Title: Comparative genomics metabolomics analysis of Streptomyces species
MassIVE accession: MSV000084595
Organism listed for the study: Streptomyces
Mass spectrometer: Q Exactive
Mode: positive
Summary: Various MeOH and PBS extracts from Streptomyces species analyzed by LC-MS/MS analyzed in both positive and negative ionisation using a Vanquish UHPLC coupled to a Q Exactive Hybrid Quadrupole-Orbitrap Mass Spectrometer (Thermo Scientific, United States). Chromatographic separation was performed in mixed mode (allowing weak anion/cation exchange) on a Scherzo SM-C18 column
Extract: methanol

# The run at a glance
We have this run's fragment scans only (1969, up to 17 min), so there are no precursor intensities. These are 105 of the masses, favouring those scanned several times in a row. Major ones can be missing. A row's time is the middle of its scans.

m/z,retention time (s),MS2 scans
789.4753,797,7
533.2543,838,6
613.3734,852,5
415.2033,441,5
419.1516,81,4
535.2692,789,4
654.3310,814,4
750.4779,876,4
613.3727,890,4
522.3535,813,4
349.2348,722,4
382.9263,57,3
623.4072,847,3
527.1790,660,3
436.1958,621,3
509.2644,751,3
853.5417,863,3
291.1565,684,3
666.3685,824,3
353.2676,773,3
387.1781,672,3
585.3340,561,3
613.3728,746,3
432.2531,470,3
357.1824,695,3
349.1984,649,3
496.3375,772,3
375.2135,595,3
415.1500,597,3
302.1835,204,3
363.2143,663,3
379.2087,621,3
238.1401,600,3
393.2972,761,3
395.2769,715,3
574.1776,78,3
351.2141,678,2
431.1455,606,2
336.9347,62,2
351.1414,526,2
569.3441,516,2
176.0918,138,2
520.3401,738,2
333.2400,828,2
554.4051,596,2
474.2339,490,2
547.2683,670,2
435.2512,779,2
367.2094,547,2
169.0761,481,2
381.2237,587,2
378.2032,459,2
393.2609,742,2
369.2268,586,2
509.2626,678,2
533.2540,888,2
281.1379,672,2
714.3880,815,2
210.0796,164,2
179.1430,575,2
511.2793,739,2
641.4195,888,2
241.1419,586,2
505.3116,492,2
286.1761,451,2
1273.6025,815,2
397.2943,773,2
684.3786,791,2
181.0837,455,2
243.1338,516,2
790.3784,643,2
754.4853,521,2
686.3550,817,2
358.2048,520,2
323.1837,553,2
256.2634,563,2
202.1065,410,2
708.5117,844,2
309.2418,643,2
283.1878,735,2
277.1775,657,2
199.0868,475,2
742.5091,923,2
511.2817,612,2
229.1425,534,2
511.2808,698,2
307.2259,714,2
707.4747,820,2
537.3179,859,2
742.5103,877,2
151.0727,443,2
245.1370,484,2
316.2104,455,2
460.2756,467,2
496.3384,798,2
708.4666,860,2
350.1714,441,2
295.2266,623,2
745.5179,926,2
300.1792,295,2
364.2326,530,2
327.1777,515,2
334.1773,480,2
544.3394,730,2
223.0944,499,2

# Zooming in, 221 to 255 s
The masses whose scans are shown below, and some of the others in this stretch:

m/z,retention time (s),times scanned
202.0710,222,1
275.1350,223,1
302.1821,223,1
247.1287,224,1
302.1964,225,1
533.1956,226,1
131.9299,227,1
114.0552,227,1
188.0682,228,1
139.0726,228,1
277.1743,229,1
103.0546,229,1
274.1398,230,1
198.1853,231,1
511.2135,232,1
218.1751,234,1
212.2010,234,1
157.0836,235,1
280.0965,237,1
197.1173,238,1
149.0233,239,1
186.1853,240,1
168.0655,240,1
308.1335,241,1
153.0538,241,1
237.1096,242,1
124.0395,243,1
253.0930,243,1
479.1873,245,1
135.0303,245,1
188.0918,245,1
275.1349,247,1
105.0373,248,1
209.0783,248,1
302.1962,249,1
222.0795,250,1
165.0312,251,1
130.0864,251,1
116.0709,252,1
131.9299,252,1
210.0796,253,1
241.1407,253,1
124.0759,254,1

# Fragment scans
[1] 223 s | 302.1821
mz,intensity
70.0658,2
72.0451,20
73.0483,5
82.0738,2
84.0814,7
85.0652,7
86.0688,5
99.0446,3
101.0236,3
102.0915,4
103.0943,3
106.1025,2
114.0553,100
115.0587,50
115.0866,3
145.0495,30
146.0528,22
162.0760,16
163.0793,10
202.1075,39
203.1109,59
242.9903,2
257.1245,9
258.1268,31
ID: C12H24N5O4+; most likely C12H23N5O4 as [M+H]+. No structure assigned. Likely class: Carboxylic acids and derivatives. A better scan would help confirm this.
Assigned peaks:
  72.0451: C3H6NO+
  84.0814: C5H10N+
  85.0652: C5H9O+
  114.0553: C5H8NO2+ (loss of C7H16N4O2)
  145.0495: C6H9O4+ (loss of C6H15N5)
  162.0760: C6H12NO4+ (loss of C6H12N4)
  202.1075: C9H16NO4+ (loss of C3H8N4)
  257.1245: C10H17N4O4+ (loss of C2H7N)

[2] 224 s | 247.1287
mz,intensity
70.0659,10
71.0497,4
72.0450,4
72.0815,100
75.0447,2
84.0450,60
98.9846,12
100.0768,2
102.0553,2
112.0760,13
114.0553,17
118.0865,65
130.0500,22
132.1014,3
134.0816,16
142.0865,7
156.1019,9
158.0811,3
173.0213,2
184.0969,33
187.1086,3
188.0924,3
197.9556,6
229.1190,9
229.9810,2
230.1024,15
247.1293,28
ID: Tentatively gamma-glutamylvaline, CC(C)C(NC(=O)CCC(N)C(=O)O)C(=O)O (C10H18N2O5, [M+H]+). Likely class: Carboxylic acids and derivatives.
Assigned peaks:
  70.0659: C4H8N+ (loss of C6H11NO5)
  71.0497: C4H7O+ (loss of C6H12N2O4)
  72.0815: C4H10N+ (loss of C6H9NO5)
  84.0450: C4H6NO+ (loss of C6H13NO4)
  112.0760: C6H10NO+ (loss of C4H9NO4)
  114.0553: C5H8NO2+ (loss of C5H11NO3)
  118.0865: C5H12NO2+ (loss of C5H7NO3)
  130.0500: C5H8NO3+ (loss of C5H11NO2)
  134.0816: C5H12NO3+ (loss of C5H7NO2)
  142.0865: C7H12NO2+ (loss of C3H7NO3)
  156.1019: C8H14NO2+ (loss of C2H5NO3)
  184.0969: C9H14NO3+ (loss of CH5NO2)
  229.1190: C10H17N2O4+ (loss of H2O)
  230.1024: C10H16NO5+ (loss of NH3)
  247.1293: C10H19N2O5+ precursor
Ranked candidates for C10H18N2O5 [M+H]+:
  gamma-glutamylvaline, CC(C)C(NC(=O)CCC(N)C(=O)O)C(=O)O, p=0.59
  2-amino-5-[[(1S)-1-carboxybutyl]amino]-5-oxopentanoic acid, CCCC(NC(=O)CCC(N)C(=O)O)C(=O)O, p=0.04
  none of these, p=0.37

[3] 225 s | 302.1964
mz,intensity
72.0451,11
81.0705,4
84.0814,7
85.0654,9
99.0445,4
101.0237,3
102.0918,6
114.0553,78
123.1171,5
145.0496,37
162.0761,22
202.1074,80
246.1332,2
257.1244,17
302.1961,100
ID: Tentatively CC1(C)CC(O)CC(C)(C)N1CCOC(=O)CCC(=O)O (C15H27NO5, [M+H]+).
Assigned peaks:
  72.0451: C3H6NO+
  81.0705: C6H9+
  84.0814: C5H10N+
  85.0654: C5H9O+
  99.0445: C5H7O2+
  102.0918: C5H12NO+
  114.0553: C5H8NO2+ (loss of C10H20O3)
  123.1171: C9H15+ (loss of C6H13NO5)
  145.0496: C6H9O4+ (loss of C9H19NO)
  162.0761: C6H12NO4+ (loss of C9H16O)
  202.1074: C9H16NO4+ (loss of C6H12O)
  302.1961: C15H28NO5+ precursor
Ranked candidates for C15H27NO5 [M+H]+:
  CC1(C)CC(O)CC(C)(C)N1CCOC(=O)CCC(=O)O, p=0.69
  none of these, p=0.31

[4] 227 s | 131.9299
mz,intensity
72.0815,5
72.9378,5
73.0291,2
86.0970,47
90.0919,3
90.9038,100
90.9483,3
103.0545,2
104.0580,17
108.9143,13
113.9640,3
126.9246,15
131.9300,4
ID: Likely inorganic or metal-containing ion.

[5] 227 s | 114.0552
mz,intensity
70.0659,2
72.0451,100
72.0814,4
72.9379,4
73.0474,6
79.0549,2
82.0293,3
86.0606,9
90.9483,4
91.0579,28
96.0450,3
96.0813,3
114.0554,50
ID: C5H8NO2+; most likely C5H7NO2 as [M+H]+. No structure assigned.
Assigned peaks:
  72.0451: C3H6NO+ (loss of C2H2O)
  86.0606: C4H8NO+ (loss of CO)
  114.0554: C5H8NO2+ precursor

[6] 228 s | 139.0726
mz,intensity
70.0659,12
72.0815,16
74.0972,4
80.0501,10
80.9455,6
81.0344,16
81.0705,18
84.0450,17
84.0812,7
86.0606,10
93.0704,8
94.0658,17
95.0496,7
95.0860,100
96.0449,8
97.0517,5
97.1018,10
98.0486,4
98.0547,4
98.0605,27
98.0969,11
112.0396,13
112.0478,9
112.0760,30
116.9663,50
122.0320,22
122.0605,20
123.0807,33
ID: Best ion formula, uncertain: C4H7N6+. The call may need more than this one scan. Much of the strong signal is not assigned to this ion.

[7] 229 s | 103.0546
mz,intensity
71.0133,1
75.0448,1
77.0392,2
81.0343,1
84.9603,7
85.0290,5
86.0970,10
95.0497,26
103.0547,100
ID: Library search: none. Formula: undetermined. By mass alone: 77.0392 C6H5+.

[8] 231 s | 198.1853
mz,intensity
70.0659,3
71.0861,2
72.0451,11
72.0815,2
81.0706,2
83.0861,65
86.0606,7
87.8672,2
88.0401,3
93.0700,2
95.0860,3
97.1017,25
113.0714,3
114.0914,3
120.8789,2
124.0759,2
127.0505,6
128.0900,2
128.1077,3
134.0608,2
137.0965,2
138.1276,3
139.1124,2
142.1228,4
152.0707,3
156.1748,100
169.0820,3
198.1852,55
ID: C12H24NO+; most likely C12H23NO as [M+H]+. No structure assigned.
Assigned peaks:
  72.0451: C3H6NO+ (loss of C9H18)
  83.0861: C6H11+ (loss of C6H13NO)
  86.0606: C4H8NO+ (loss of C8H16)
  97.1017: C7H13+ (loss of C5H11NO)
  156.1748: C10H22N+ (loss of C2H2O)
  198.1852: C12H24NO+ precursor

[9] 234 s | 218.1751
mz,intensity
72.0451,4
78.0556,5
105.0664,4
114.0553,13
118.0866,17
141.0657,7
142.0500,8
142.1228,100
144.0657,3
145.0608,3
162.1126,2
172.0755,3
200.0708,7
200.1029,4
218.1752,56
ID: C11H24NO3+; most likely C11H23NO3 as [M+H]+. No structure assigned.
Assigned peaks:
  72.0451: C3H6NO+ (loss of C8H18O2)
  78.0556: C2H8NO2+ (loss of C9H16O)
  114.0553: C5H8NO2+
  118.0866: C5H12NO2+ (loss of C6H12O)
  142.1228: C8H16NO+ (loss of C3H8O2)
  218.1752: C11H24NO3+ precursor

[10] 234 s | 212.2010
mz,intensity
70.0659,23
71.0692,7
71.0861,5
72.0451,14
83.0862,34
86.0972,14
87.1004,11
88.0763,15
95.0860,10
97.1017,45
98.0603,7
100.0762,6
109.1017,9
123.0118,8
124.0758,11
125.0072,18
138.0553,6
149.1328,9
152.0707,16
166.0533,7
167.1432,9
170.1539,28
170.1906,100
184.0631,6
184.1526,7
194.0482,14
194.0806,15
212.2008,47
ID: C13H26NO+; most likely C13H25NO as [M+H]+. No structure assigned.
Assigned peaks:
  70.0659: C4H8N+ (loss of C9H18O)
  71.0861: C5H11+ (loss of C8H15NO)
  72.0451: C3H6NO+ (loss of C10H20)
  83.0862: C6H11+ (loss of C7H15NO)
  86.0972: C5H12N+ (loss of C8H14O)
  88.0763: C4H10NO+ (loss of C9H16)
  95.0860: C7H11+ (loss of C6H15NO)
  97.1017: C7H13+ (loss of C6H13NO)
  98.0603: C5H8NO+ (loss of C8H18)
  100.0762: C5H10NO+ (loss of C8H16)
  109.1017: C8H13+ (loss of C5H13NO)
  149.1328: C11H17+
  167.1432: C11H19O+ (loss of C2H7N)
  170.1539: C10H20NO+ (loss of C3H6)
  170.1906: C11H24N+ (loss of C2H2O)
  212.2008: C13H26NO+ precursor
Ranked candidates for C13H25NO [M+H]+:
  N-undec-10-enylacetamide, C=CCCCCCCCCCNC(C)=O, p=0.15
  none of these, p=0.85

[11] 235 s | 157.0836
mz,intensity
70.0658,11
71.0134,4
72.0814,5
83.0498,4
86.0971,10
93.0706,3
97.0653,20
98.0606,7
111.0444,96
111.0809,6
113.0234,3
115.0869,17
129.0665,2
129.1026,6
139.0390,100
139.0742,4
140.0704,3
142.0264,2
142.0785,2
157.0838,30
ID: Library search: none. Formula: undetermined. By mass alone: 115.0869 C5H11N2O+, 111.0444 C6H7O2+, 98.0606 C5H8NO+.

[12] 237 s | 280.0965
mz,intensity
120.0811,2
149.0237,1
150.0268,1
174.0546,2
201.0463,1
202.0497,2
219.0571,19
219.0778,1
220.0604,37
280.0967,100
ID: Reads as calcium adduct ion (CaC11H18N3O3+).

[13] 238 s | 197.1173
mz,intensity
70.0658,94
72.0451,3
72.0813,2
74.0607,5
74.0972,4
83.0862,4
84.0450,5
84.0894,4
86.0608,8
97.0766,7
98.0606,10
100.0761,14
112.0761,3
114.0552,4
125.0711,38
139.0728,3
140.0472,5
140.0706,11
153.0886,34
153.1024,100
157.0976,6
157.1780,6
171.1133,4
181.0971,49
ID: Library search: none. Formula: undetermined. By mass alone: 157.0976 C7H13N2O2+, 153.1024 C8H13N2O+, 140.0706 C7H10NO2+, 125.0711 C6H9N2O+, 74.0607 C3H8NO+.

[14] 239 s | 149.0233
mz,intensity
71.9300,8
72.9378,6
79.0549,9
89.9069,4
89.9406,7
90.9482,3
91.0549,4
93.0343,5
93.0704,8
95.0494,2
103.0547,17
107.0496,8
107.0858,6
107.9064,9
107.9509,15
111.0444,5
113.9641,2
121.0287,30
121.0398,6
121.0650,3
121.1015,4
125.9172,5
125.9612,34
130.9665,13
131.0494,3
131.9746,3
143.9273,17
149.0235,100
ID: Likely inorganic or metal-containing ion.

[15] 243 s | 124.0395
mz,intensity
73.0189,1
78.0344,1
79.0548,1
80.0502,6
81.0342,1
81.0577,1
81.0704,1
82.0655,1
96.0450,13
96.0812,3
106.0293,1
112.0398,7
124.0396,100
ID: C6H6NO2+; most likely C6H5NO2 as [M+H]+. No structure assigned.
Assigned peaks:
  78.0344: C5H4N+ (loss of CH2O2)
  80.0502: C5H6N+ (loss of CO2)
  81.0342: C5H5O+ (loss of HNCO)
  96.0450: C5H6NO+ (loss of CO)
  106.0293: C6H4NO+ (loss of H2O)
  124.0396: C6H6NO2+ precursor

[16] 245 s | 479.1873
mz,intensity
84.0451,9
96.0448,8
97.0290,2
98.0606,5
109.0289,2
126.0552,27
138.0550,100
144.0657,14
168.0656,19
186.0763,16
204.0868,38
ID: Likely (NAG)(NAM)-None, CC(=O)NC1C(OC2C(CO)OC(O)C(NC(C)=O)C2OC(C)C(=O)O)OC(CO)C(O)C1O or a close isomer (C19H32N2O13, [M+H-H2O]+). Likely class: Organooxygen compounds.
Assigned peaks:
  84.0451: C4H6NO+
  96.0448: C5H6NO+
  98.0606: C5H8NO+
  126.0552: C6H8NO2+
  138.0550: C7H8NO2+
  144.0657: C6H10NO3+
  168.0656: C8H10NO3+
  186.0763: C8H12NO4+
  204.0868: C8H14NO5+
Ranked candidates:
  (NAG)(NAM)-None, CC(=O)NC1C(OC2C(CO)OC(O)C(NC(C)=O)C2OC(C)C(=O)O)OC(CO)C(O)C1O as [M+H-H2O]+, p=0.26
  (NAG)(anNAM)-None, CC(=O)NC1C(OC2C3COC(O3)C(NC(C)=O)C2OC(C)C(=O)O)OC(CO)C(O)C1O as [M+H]+, p=0.07
  beta-MurNAc-(1->4)-GlcpNAc, CC(=O)NC1C(O)OC(CO)C(OC2OC(CO)C(O)C(OC(C)C(=O)O)C2NC(C)=O)C1O as [M+H-H2O]+, p=0.07
  CC(=O)NC1C(OC(=O)C(C)OC2C(O)C(CO)OC(O)C2NC(C)=O)OC(CO)C(O)C1O as [M+H-H2O]+, p=0.03
  none of these, p=0.57

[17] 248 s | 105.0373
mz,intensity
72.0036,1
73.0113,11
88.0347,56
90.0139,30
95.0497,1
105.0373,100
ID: C4H9OS+; most likely C4H8OS as [M+H]+. No structure assigned.
Assigned peaks:
  73.0113: C3H5S+ (loss of CH4O)
  105.0373: C4H9OS+ precursor

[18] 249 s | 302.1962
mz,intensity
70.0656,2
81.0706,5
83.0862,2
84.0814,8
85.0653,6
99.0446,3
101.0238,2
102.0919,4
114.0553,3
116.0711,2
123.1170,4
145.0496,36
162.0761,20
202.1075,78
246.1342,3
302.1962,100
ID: Likely CC1(C)CC(O)CC(C)(C)N1CCOC(=O)CCC(=O)O (C15H27NO5, [M+H]+).
Assigned peaks:
  81.0706: C6H9+
  84.0814: C5H10N+ tetrahydropyridinium (piperidine type)
  85.0653: C5H9O+
  99.0446: C5H7O2+
  102.0919: C5H12NO+
  123.1170: C9H15+ (loss of C6H13NO5)
  145.0496: C6H9O4+ (*CCOC(=O)CCC(=O)O)
  162.0761: C6H12NO4+ (loss of C9H16O)
  202.1075: C9H16NO4+ (loss of C6H12O)
  302.1962: C15H28NO5+ precursor
Ranked candidates for C15H27NO5 [M+H]+:
  CC1(C)CC(O)CC(C)(C)N1CCOC(=O)CCC(=O)O, p=0.73
  none of these, p=0.27

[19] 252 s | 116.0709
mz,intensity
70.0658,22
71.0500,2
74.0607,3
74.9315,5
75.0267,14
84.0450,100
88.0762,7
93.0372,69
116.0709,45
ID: C5H10NO2+; most likely C5H9NO2 as [M+H]+. No structure assigned.
Assigned peaks:
  70.0658: C4H8N+ (loss of CH2O2)
  84.0450: C4H6NO+ (loss of CH4O)
  88.0762: C4H10NO+ (loss of CO)
  116.0709: C5H10NO2+ precursor

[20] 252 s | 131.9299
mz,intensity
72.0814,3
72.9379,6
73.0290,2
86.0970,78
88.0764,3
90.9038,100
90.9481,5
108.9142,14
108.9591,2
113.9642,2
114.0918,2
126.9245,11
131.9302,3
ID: Likely inorganic or metal-containing ion.

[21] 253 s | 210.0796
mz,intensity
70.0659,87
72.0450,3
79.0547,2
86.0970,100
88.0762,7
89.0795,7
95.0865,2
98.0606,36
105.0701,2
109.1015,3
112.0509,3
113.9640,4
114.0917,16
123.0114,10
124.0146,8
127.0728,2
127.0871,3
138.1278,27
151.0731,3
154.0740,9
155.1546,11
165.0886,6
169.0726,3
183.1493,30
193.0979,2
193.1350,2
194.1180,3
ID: Best ion formula, uncertain: C7H16NO4S+.
Assigned peaks:
  70.0659: C4H8N+ (loss of C3H8O4S)
  86.0970: C5H12N+ (loss of C2H4O4S)
  88.0762: C4H10NO+ (loss of C3H6O3S)
  98.0606: C5H8NO+
  114.0917: C6H12NO+ (loss of CH4O3S)
  123.0114: C3H7O3S+ (loss of C4H9NO)
Ranked candidates for C7H15NO4S [M+H]+:
  3[N-Morpholino]propane sulfonic acid, O=S(=O)(O)CCCN1CCOCC1, p=0.18
  none of these, p=0.82

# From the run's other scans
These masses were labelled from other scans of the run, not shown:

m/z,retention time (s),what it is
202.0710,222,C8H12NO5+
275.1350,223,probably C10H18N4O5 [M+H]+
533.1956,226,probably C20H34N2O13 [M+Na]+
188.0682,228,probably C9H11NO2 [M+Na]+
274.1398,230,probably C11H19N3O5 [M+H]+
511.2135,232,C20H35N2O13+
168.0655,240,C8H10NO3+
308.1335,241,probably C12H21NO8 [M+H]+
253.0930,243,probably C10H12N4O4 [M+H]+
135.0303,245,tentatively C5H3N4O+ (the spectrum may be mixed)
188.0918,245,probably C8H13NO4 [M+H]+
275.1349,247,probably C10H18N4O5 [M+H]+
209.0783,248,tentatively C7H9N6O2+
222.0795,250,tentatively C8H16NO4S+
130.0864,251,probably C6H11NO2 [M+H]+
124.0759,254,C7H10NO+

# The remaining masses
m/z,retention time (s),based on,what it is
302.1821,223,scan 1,probably C12H23N5O4 [M+H]+
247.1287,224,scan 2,"tentatively gamma-glutamylvaline, C10H18N2O5 [M+H]+"
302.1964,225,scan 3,"tentatively CC1(C)CC(O)CC(C)(C)N1CCOC(=O)CCC(=O)O, C15H27NO5 [M+H]+, usually a lab contaminant"
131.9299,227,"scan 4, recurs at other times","probably an inorganic or metal-containing ion (perhaps background, or a peak's tail)"
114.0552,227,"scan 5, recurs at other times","probably C5H7NO2 [M+H]+ (perhaps background, or a peak's tail)"
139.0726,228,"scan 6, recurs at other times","tentatively C4H7N6+ (the spectrum may be mixed) (perhaps background, or a peak's tail)"
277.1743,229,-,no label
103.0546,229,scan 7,no label
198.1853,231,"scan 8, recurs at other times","probably C12H23NO [M+H]+ (perhaps background, or a peak's tail)"
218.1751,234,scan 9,probably C11H23NO3 [M+H]+
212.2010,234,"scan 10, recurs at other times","probably C13H25NO [M+H]+ (perhaps background, or a peak's tail)"
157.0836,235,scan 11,no label
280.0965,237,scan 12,probably a calcium adduct ion
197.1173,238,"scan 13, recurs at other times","no label (perhaps background, or a peak's tail)"
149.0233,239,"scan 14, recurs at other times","probably an inorganic or metal-containing ion (perhaps background, or a peak's tail)"
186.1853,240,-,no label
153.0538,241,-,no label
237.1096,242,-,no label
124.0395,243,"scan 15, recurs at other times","probably C6H5NO2 [M+H]+ (perhaps background, or a peak's tail)"
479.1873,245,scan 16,"likely (NAG)(NAM)-None or an isomer, C19H32N2O13 [M+H-H2O]+"
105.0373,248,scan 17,probably C4H8OS [M+H]+
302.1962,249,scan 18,"likely CC1(C)CC(O)CC(C)(C)N1CCOC(=O)CCC(=O)O, C15H27NO5 [M+H]+, usually a lab contaminant"
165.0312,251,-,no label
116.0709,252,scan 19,probably C5H9NO2 [M+H]+
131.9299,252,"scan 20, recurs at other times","probably an inorganic or metal-containing ion (perhaps background, or a peak's tail)"
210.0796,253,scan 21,tentatively C7H16NO4S+
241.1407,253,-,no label